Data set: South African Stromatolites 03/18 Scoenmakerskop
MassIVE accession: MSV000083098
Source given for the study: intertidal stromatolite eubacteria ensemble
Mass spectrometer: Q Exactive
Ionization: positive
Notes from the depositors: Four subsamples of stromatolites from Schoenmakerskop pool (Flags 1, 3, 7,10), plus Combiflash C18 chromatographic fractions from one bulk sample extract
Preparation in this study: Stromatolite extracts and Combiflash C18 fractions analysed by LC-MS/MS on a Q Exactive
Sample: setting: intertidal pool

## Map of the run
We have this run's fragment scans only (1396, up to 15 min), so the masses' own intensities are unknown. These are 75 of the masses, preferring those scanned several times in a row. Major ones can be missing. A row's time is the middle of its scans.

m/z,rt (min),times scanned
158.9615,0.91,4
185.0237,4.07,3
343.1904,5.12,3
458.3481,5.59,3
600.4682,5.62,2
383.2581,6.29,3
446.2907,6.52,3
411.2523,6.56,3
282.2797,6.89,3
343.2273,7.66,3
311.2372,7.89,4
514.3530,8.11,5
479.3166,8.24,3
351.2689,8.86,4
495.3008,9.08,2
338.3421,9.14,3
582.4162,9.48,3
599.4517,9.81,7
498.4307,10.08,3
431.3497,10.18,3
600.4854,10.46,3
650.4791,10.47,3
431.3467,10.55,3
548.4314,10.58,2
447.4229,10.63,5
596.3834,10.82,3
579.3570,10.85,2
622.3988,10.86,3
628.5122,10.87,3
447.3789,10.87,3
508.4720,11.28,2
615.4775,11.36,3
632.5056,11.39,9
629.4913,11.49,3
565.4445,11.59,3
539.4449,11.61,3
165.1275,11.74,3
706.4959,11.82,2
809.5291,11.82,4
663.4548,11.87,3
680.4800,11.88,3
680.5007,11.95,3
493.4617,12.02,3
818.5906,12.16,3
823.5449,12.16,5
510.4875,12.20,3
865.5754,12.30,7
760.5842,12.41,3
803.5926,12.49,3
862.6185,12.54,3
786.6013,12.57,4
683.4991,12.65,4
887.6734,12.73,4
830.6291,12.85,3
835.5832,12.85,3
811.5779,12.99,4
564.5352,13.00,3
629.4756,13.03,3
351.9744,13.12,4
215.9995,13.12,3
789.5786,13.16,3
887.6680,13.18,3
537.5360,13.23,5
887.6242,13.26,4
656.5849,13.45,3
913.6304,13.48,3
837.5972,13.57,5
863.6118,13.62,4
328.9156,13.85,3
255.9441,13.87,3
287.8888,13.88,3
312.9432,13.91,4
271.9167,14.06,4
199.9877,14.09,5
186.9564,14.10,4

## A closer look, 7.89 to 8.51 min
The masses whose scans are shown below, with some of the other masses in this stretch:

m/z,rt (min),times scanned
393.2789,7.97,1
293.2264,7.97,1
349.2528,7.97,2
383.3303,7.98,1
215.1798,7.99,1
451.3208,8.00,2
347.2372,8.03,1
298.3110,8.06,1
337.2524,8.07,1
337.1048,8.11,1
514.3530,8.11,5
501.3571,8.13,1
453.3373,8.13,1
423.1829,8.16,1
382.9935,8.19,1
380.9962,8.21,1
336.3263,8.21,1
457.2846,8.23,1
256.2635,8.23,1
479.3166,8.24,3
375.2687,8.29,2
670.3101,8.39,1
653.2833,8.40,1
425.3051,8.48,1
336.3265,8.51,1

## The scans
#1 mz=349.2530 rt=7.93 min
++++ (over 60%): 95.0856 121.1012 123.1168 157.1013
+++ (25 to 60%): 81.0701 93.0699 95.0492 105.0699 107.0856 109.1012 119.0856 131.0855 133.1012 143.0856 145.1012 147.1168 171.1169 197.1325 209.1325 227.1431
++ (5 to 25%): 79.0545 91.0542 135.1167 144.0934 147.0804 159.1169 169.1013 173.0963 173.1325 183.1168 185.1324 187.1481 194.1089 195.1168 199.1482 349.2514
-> Ion formula C25H33O+; adduct and structure open. Estimated probability 0.91.
Possible structures (probability): 0.09 CC(C=O)=CC=CC=C(C)C=CC=C(C)C=CC1C(C)=CC(O)CC1(C)C as [M+H-H2O]+; 0.04 CC(C=O)=CC=CC=C(C)C=CC=C(C)C=CC1C(C)=CC=CC1(C)C as [M+H]+ (in silico); 0.03 CC(C)=CC=CC(C)=CC=CC(C)=CC=CC=C(C)C=CC=C(C)C=O as [M+H]+ (in silico); 0.84 none of these
Annotated peaks: m/z 79.0545 C6H7+; m/z 81.0701 C6H9+; m/z 91.0542 C7H7+; m/z 93.0699 C7H9+; m/z 95.0492 C6H7O+; m/z 95.0856 C7H11+; m/z 105.0699 C8H9+; m/z 107.0856 C8H11+; m/z 109.1012 C8H13+; m/z 119.0856 C9H11+; m/z 123.1168 C9H15+; m/z 131.0855 C10H11+; m/z 133.1012 C10H13+; m/z 135.1167 C10H15+; m/z 143.0856 C11H11+; m/z 144.0934 C11H12+•; m/z 145.1012 C11H13+; m/z 147.0804 C10H11O+; m/z 147.1168 C11H15+; m/z 157.1013 C12H13+; m/z 159.1169 C12H15+; m/z 169.1013 C13H13+; m/z 171.1169 C13H15+; m/z 173.0963 C12H13O+; m/z 173.1325 C13H17+; m/z 183.1168 C14H15+; m/z 185.1324 C14H17+; m/z 187.1481 C14H19+; m/z 194.1089 C15H14+•; m/z 195.1168 C15H15+; m/z 197.1325 C15H17+; m/z 199.1482 C15H19+; m/z 209.1325 C16H17+; m/z 227.1431 C16H19O+; m/z 349.2514 C25H33O+ (precursor)

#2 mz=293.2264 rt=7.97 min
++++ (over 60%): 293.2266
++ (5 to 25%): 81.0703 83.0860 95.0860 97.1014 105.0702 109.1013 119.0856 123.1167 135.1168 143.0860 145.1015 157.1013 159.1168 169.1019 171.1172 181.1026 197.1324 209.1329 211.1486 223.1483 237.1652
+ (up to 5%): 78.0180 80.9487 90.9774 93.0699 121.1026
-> Tentative composition C22H29+. Estimated probability 0.86.
Annotated peaks: m/z 81.0703 C6H9+; m/z 83.0860 C6H11+; m/z 93.0699 C7H9+; m/z 95.0860 C7H11+; m/z 97.1014 C7H13+; m/z 105.0702 C8H9+; m/z 109.1013 C8H13+; m/z 119.0856 C9H11+; m/z 123.1167 C9H15+; m/z 135.1168 C10H15+; m/z 143.0860 C11H11+; m/z 145.1015 C11H13+; m/z 157.1013 C12H13+; m/z 159.1168 C12H15+; m/z 169.1019 C13H13+; m/z 171.1172 C13H15+; m/z 197.1324 C15H17+; m/z 209.1329 C16H17+; m/z 211.1486 C16H19+; m/z 223.1483 C17H19+; m/z 237.1652 C18H21+; m/z 293.2266 C22H29+ (precursor)

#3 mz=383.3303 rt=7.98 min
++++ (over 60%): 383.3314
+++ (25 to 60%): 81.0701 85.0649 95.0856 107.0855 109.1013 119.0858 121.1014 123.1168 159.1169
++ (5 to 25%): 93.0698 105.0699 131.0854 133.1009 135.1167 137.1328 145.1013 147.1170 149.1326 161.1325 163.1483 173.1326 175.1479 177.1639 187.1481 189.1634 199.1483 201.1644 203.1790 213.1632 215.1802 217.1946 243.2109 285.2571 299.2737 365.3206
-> Ion formula C27H43O+; adduct and structure open. Estimated probability 1.00.
Annotated peaks: m/z 81.0701 C6H9+; m/z 85.0649 C5H9O+; m/z 93.0698 C7H9+; m/z 95.0856 C7H11+; m/z 105.0699 C8H9+; m/z 107.0855 C8H11+; m/z 109.1013 C8H13+; m/z 119.0858 C9H11+; m/z 123.1168 C9H15+; m/z 131.0854 C10H11+; m/z 133.1009 C10H13+; m/z 135.1167 C10H15+; m/z 137.1328 C10H17+; m/z 145.1013 C11H13+; m/z 147.1170 C11H15+; m/z 149.1326 C11H17+; m/z 159.1169 C12H15+; m/z 161.1325 C12H17+; m/z 163.1483 C12H19+; m/z 173.1326 C13H17+; m/z 175.1479 C13H19+; m/z 177.1639 C13H21+; m/z 187.1481 C14H19+; m/z 189.1634 C14H21+; m/z 199.1483 C15H19+; m/z 201.1644 C15H21+; m/z 203.1790 C15H23+; m/z 213.1632 C16H21+; m/z 215.1802 C16H23+; m/z 217.1946 C16H25+; m/z 243.2109 C18H27+; m/z 285.2571 C21H33+; m/z 299.2737 C22H35+; m/z 365.3206 C27H41+; m/z 383.3314 C27H43O+ (precursor)

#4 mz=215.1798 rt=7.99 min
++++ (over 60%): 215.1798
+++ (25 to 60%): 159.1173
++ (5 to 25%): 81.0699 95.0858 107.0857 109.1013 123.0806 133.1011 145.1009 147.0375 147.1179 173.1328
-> Ion formula C16H23+; adduct and structure open. Another ion of the same compound would help confirm this. Estimated probability 0.93.
Annotated peaks: m/z 81.0699 C6H9+; m/z 95.0858 C7H11+; m/z 107.0857 C8H11+; m/z 109.1013 C8H13+; m/z 133.1011 C10H13+; m/z 145.1009 C11H13+; m/z 147.1179 C11H15+; m/z 159.1173 C12H15+; m/z 173.1328 C13H17+; m/z 215.1798 C16H23+ (precursor)

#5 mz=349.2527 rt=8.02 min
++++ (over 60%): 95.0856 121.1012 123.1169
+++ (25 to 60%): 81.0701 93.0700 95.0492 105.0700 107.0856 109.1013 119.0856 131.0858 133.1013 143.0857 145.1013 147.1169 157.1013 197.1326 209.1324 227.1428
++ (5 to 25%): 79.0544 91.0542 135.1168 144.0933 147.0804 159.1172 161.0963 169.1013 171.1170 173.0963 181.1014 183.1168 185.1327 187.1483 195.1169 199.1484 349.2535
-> Ion formula C25H33O+; adduct and structure open. Estimated probability 0.91.
Possible structures (probability): 0.09 CC(C=O)=CC=CC=C(C)C=CC=C(C)C=CC1C(C)=CC(O)CC1(C)C as [M+H-H2O]+; 0.04 CC(C=O)=CC=CC=C(C)C=CC=C(C)C=CC1C(C)=CC=CC1(C)C as [M+H]+ (in silico); 0.03 CC(C)=CC=CC(C)=CC=CC(C)=CC=CC=C(C)C=CC=C(C)C=O as [M+H]+ (in silico); 0.84 none of these
Annotated peaks: m/z 79.0544 C6H7+; m/z 81.0701 C6H9+; m/z 91.0542 C7H7+; m/z 93.0700 C7H9+; m/z 95.0492 C6H7O+; m/z 95.0856 C7H11+; m/z 105.0700 C8H9+; m/z 107.0856 C8H11+; m/z 109.1013 C8H13+; m/z 119.0856 C9H11+; m/z 123.1169 C9H15+; m/z 131.0858 C10H11+; m/z 133.1013 C10H13+; m/z 135.1168 C10H15+; m/z 143.0857 C11H11+; m/z 144.0933 C11H12+•; m/z 145.1013 C11H13+; m/z 147.0804 C10H11O+; m/z 147.1169 C11H15+; m/z 157.1013 C12H13+; m/z 159.1172 C12H15+; m/z 161.0963 C11H13O+; m/z 169.1013 C13H13+; m/z 171.1170 C13H15+; m/z 173.0963 C12H13O+; m/z 181.1014 C14H13+; m/z 183.1168 C14H15+; m/z 185.1327 C14H17+; m/z 187.1483 C14H19+; m/z 195.1169 C15H15+; m/z 197.1326 C15H17+; m/z 199.1484 C15H19+; m/z 209.1324 C16H17+; m/z 227.1428 C16H19O+; m/z 349.2535 C25H33O+ (precursor)

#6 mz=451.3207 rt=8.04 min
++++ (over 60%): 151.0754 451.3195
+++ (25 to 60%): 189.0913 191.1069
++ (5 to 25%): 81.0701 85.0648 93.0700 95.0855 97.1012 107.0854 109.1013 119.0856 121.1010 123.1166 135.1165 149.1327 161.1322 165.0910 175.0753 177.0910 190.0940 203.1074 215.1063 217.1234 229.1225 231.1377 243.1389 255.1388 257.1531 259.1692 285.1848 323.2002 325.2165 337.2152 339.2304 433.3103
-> Tentative composition C28H44NaO3+. Another ion of the same compound would help confirm this. Estimated probability 0.83.
Annotated peaks: m/z 81.0701 C6H9+; m/z 85.0648 C5H9O+; m/z 93.0700 C7H9+; m/z 95.0855 C7H11+; m/z 97.1012 C7H13+; m/z 107.0854 C8H11+; m/z 109.1013 C8H13+; m/z 119.0856 C9H11+; m/z 123.1166 C9H15+; m/z 135.1165 C10H15+; m/z 149.1327 C11H17+; m/z 151.0754 C9H11O2+; m/z 161.1322 C12H17+; m/z 165.0910 C10H13O2+; m/z 175.0753 C11H11O2+; m/z 177.0910 C11H13O2+; m/z 189.0913 C12H13O2+; m/z 191.1069 C12H15O2+; m/z 203.1074 C13H15O2+; m/z 215.1063 C14H15O2+; m/z 217.1234 C14H17O2+; m/z 229.1225 C15H17O2+; m/z 231.1377 C15H19O2+; m/z 243.1389 C16H19O2+; m/z 255.1388 C17H19O2+; m/z 257.1531 C17H21O2+; m/z 259.1692 C17H23O2+; m/z 285.1848 C19H25O2+; m/z 325.2165 C22H29O2+; m/z 337.2152 C21H30NaO2+; m/z 339.2304 C21H32NaO2+; m/z 451.3195 C28H44NaO3+ (precursor)

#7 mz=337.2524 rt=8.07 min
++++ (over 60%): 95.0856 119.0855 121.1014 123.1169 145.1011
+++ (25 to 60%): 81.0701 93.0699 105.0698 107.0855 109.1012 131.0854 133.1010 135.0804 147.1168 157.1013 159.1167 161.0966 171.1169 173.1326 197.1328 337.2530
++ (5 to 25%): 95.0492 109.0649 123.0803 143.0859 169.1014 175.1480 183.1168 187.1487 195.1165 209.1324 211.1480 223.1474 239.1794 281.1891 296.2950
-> Tentative composition C24H33O+. Estimated probability 0.77.
Annotated peaks: m/z 81.0701 C6H9+; m/z 93.0699 C7H9+; m/z 95.0492 C6H7O+; m/z 95.0856 C7H11+; m/z 105.0698 C8H9+; m/z 107.0855 C8H11+; m/z 109.0649 C7H9O+; m/z 109.1012 C8H13+; m/z 119.0855 C9H11+; m/z 123.0803 C8H11O+; m/z 123.1169 C9H15+; m/z 131.0854 C10H11+; m/z 133.1010 C10H13+; m/z 135.0804 C9H11O+; m/z 143.0859 C11H11+; m/z 145.1011 C11H13+; m/z 147.1168 C11H15+; m/z 157.1013 C12H13+; m/z 159.1167 C12H15+; m/z 161.0966 C11H13O+; m/z 169.1014 C13H13+; m/z 171.1169 C13H15+; m/z 173.1326 C13H17+; m/z 175.1480 C13H19+; m/z 183.1168 C14H15+; m/z 187.1487 C14H19+; m/z 195.1165 C15H15+; m/z 197.1328 C15H17+; m/z 209.1324 C16H17+; m/z 211.1480 C16H19+; m/z 223.1474 C17H19+; m/z 239.1794 C18H23+; m/z 281.1891 C20H25O+; m/z 337.2530 C24H33O+ (precursor)

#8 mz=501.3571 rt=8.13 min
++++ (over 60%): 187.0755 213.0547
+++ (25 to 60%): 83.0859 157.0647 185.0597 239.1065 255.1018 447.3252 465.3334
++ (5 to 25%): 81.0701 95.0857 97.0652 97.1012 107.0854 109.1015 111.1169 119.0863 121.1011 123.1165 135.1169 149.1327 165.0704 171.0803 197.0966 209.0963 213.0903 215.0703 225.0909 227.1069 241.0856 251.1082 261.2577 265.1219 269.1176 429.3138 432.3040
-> Tentative composition C31H49O5+. Estimated probability 0.59.
Annotated peaks: m/z 81.0701 C6H9+; m/z 83.0859 C6H11+; m/z 95.0857 C7H11+; m/z 97.0652 C6H9O+; m/z 97.1012 C7H13+; m/z 107.0854 C8H11+; m/z 109.1015 C8H13+; m/z 111.1169 C8H15+; m/z 119.0863 C9H11+; m/z 123.1165 C9H15+; m/z 135.1169 C10H15+; m/z 149.1327 C11H17+; m/z 157.0647 C11H9O+; m/z 165.0704 C13H9+; m/z 171.0803 C12H11O+; m/z 185.0597 C12H9O2+; m/z 187.0755 C12H11O2+; m/z 197.0966 C14H13O+; m/z 209.0963 C15H13O+; m/z 213.0547 C13H9O3+; m/z 213.0903 C14H13O2+; m/z 215.0703 C13H11O3+; m/z 225.0909 C15H13O2+; m/z 227.1069 C15H15O2+; m/z 239.1065 C16H15O2+; m/z 241.0856 C15H13O3+; m/z 255.1018 C16H15O3+; m/z 261.2577 C19H33+; m/z 265.1219 C18H17O2+; m/z 269.1176 C17H17O3+; m/z 429.3138 C31H41O+; m/z 447.3252 C31H43O2+

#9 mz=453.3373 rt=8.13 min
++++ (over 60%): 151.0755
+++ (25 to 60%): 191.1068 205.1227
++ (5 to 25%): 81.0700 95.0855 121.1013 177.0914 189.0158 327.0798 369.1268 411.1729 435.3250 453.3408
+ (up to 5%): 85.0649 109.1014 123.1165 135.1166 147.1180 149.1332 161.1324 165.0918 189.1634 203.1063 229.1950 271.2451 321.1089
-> Ion formula C30H45O3+; adduct and structure open. Estimated probability 0.99.
Annotated peaks: m/z 81.0700 C6H9+; m/z 95.0855 C7H11+; m/z 109.1014 C8H13+; m/z 149.1332 C11H17+; m/z 151.0755 C9H11O2+; m/z 161.1324 C12H17+; m/z 177.0914 C11H13O2+; m/z 189.1634 C14H21+; m/z 191.1068 C12H15O2+; m/z 203.1063 C13H15O2+; m/z 205.1227 C13H17O2+; m/z 435.3250 C30H43O2+; m/z 453.3408 C30H45O3+ (precursor)

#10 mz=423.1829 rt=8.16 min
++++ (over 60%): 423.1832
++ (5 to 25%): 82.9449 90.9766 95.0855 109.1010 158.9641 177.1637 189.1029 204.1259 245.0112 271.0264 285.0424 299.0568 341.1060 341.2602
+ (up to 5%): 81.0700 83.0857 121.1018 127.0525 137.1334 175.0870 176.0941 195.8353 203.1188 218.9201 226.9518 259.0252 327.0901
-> Low-mass fragments fit 137.1334 C10H17+, 109.1010 C8H13+, 95.0855 C7H11+, 83.0857 C6H11+, 81.0700 C6H9+. No confident formula. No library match.

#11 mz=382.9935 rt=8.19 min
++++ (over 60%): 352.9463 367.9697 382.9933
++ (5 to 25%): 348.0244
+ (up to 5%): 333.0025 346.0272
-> Reads as inorganic or metal-containing ion. Estimated probability 0.65.

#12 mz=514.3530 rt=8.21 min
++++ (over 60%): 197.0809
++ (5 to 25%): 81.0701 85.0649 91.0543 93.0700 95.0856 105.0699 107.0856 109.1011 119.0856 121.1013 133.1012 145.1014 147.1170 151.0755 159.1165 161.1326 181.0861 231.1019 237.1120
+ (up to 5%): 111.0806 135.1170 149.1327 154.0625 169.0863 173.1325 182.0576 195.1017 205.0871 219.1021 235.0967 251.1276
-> Tentative composition C31H48NO5+. Estimated probability 0.77.
Annotated peaks: m/z 81.0701 C6H9+; m/z 85.0649 C5H9O+; m/z 91.0543 C7H7+; m/z 93.0700 C7H9+; m/z 95.0856 C7H11+; m/z 105.0699 C8H9+; m/z 107.0856 C8H11+; m/z 109.1011 C8H13+; m/z 119.0856 C9H11+; m/z 133.1012 C10H13+; m/z 135.1170 C10H15+; m/z 145.1014 C11H13+; m/z 147.1170 C11H15+; m/z 151.0755 C9H11O2+; m/z 159.1165 C12H15+; m/z 161.1326 C12H17+; m/z 169.0863 C9H13O3+; m/z 173.1325 C13H17+; m/z 181.0861 C10H13O3+; m/z 195.1017 C11H15O3+; m/z 197.0809 C10H13O4+; m/z 231.1019 C14H15O3+; m/z 237.1120 C13H17O4+

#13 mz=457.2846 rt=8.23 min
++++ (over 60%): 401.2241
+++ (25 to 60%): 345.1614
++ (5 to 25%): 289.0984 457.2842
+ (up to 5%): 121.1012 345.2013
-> C28H42O3P+; most likely C28H41O3P as [M+H]+. No structure assigned. Estimated probability 0.71.
Possible structures for C28H41O3P [M+H]+ (probability): 0.27 CC(C)(C)c1cc(C(C)(C)C)c2op(O)oc3c(C(C)(C)C)cc(C(C)(C)C)cc3c2c1; 0.73 none of these
Annotated peaks: m/z 289.0984 C16H18O3P+; m/z 345.1614 C20H26O3P+; m/z 401.2241 C24H34O3P+; m/z 457.2842 C28H42O3P+ (precursor)

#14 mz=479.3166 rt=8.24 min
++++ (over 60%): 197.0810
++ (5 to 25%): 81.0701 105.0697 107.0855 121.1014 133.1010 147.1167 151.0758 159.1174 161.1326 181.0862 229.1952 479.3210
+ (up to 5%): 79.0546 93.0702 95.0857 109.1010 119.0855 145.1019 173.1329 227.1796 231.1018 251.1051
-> Tentative composition C31H43O4+. Another ion of the same compound would help confirm this. Estimated probability 0.71.
Annotated peaks: m/z 81.0701 C6H9+; m/z 93.0702 C7H9+; m/z 95.0857 C7H11+; m/z 105.0697 C8H9+; m/z 107.0855 C8H11+; m/z 119.0855 C9H11+; m/z 133.1010 C10H13+; m/z 147.1167 C11H15+; m/z 151.0758 C9H11O2+; m/z 159.1174 C12H15+; m/z 161.1326 C12H17+; m/z 173.1329 C13H17+; m/z 181.0862 C10H13O3+; m/z 197.0810 C10H13O4+; m/z 229.1952 C17H25+; m/z 479.3210 C31H43O4+ (precursor)

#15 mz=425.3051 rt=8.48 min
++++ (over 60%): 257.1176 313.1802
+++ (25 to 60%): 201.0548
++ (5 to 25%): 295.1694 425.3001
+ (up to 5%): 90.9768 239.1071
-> Tentative composition C28H41O3+. Estimated probability 0.74.
Annotated peaks: m/z 201.0548 C12H9O3+; m/z 239.1071 C16H15O2+; m/z 257.1176 C16H17O3+; m/z 295.1694 C20H23O2+; m/z 313.1802 C20H25O3+

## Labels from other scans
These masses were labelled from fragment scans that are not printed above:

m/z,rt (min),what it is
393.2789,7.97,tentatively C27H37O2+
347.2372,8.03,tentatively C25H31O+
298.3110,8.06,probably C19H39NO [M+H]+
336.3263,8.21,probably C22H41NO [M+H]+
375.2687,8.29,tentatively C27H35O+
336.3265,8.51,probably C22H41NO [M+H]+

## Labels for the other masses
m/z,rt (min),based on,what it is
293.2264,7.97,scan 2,tentatively C22H29+
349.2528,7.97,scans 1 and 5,C25H33O+
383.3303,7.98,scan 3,C27H43O+
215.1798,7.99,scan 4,probably C16H23+
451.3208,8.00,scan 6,tentatively C28H44NaO3+
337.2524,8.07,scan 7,tentatively C24H33O+
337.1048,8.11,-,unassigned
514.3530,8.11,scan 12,tentatively C31H48NO5+
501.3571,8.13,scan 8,tentatively C31H49O5+
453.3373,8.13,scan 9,C30H45O3+
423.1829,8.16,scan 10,unassigned
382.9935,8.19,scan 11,probably an inorganic or metal-containing ion
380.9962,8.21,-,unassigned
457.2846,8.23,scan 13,probably C28H41O3P [M+H]+
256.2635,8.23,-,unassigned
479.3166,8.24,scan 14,tentatively C31H43O4+
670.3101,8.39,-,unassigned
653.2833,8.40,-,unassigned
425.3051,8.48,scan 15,tentatively C28H41O3+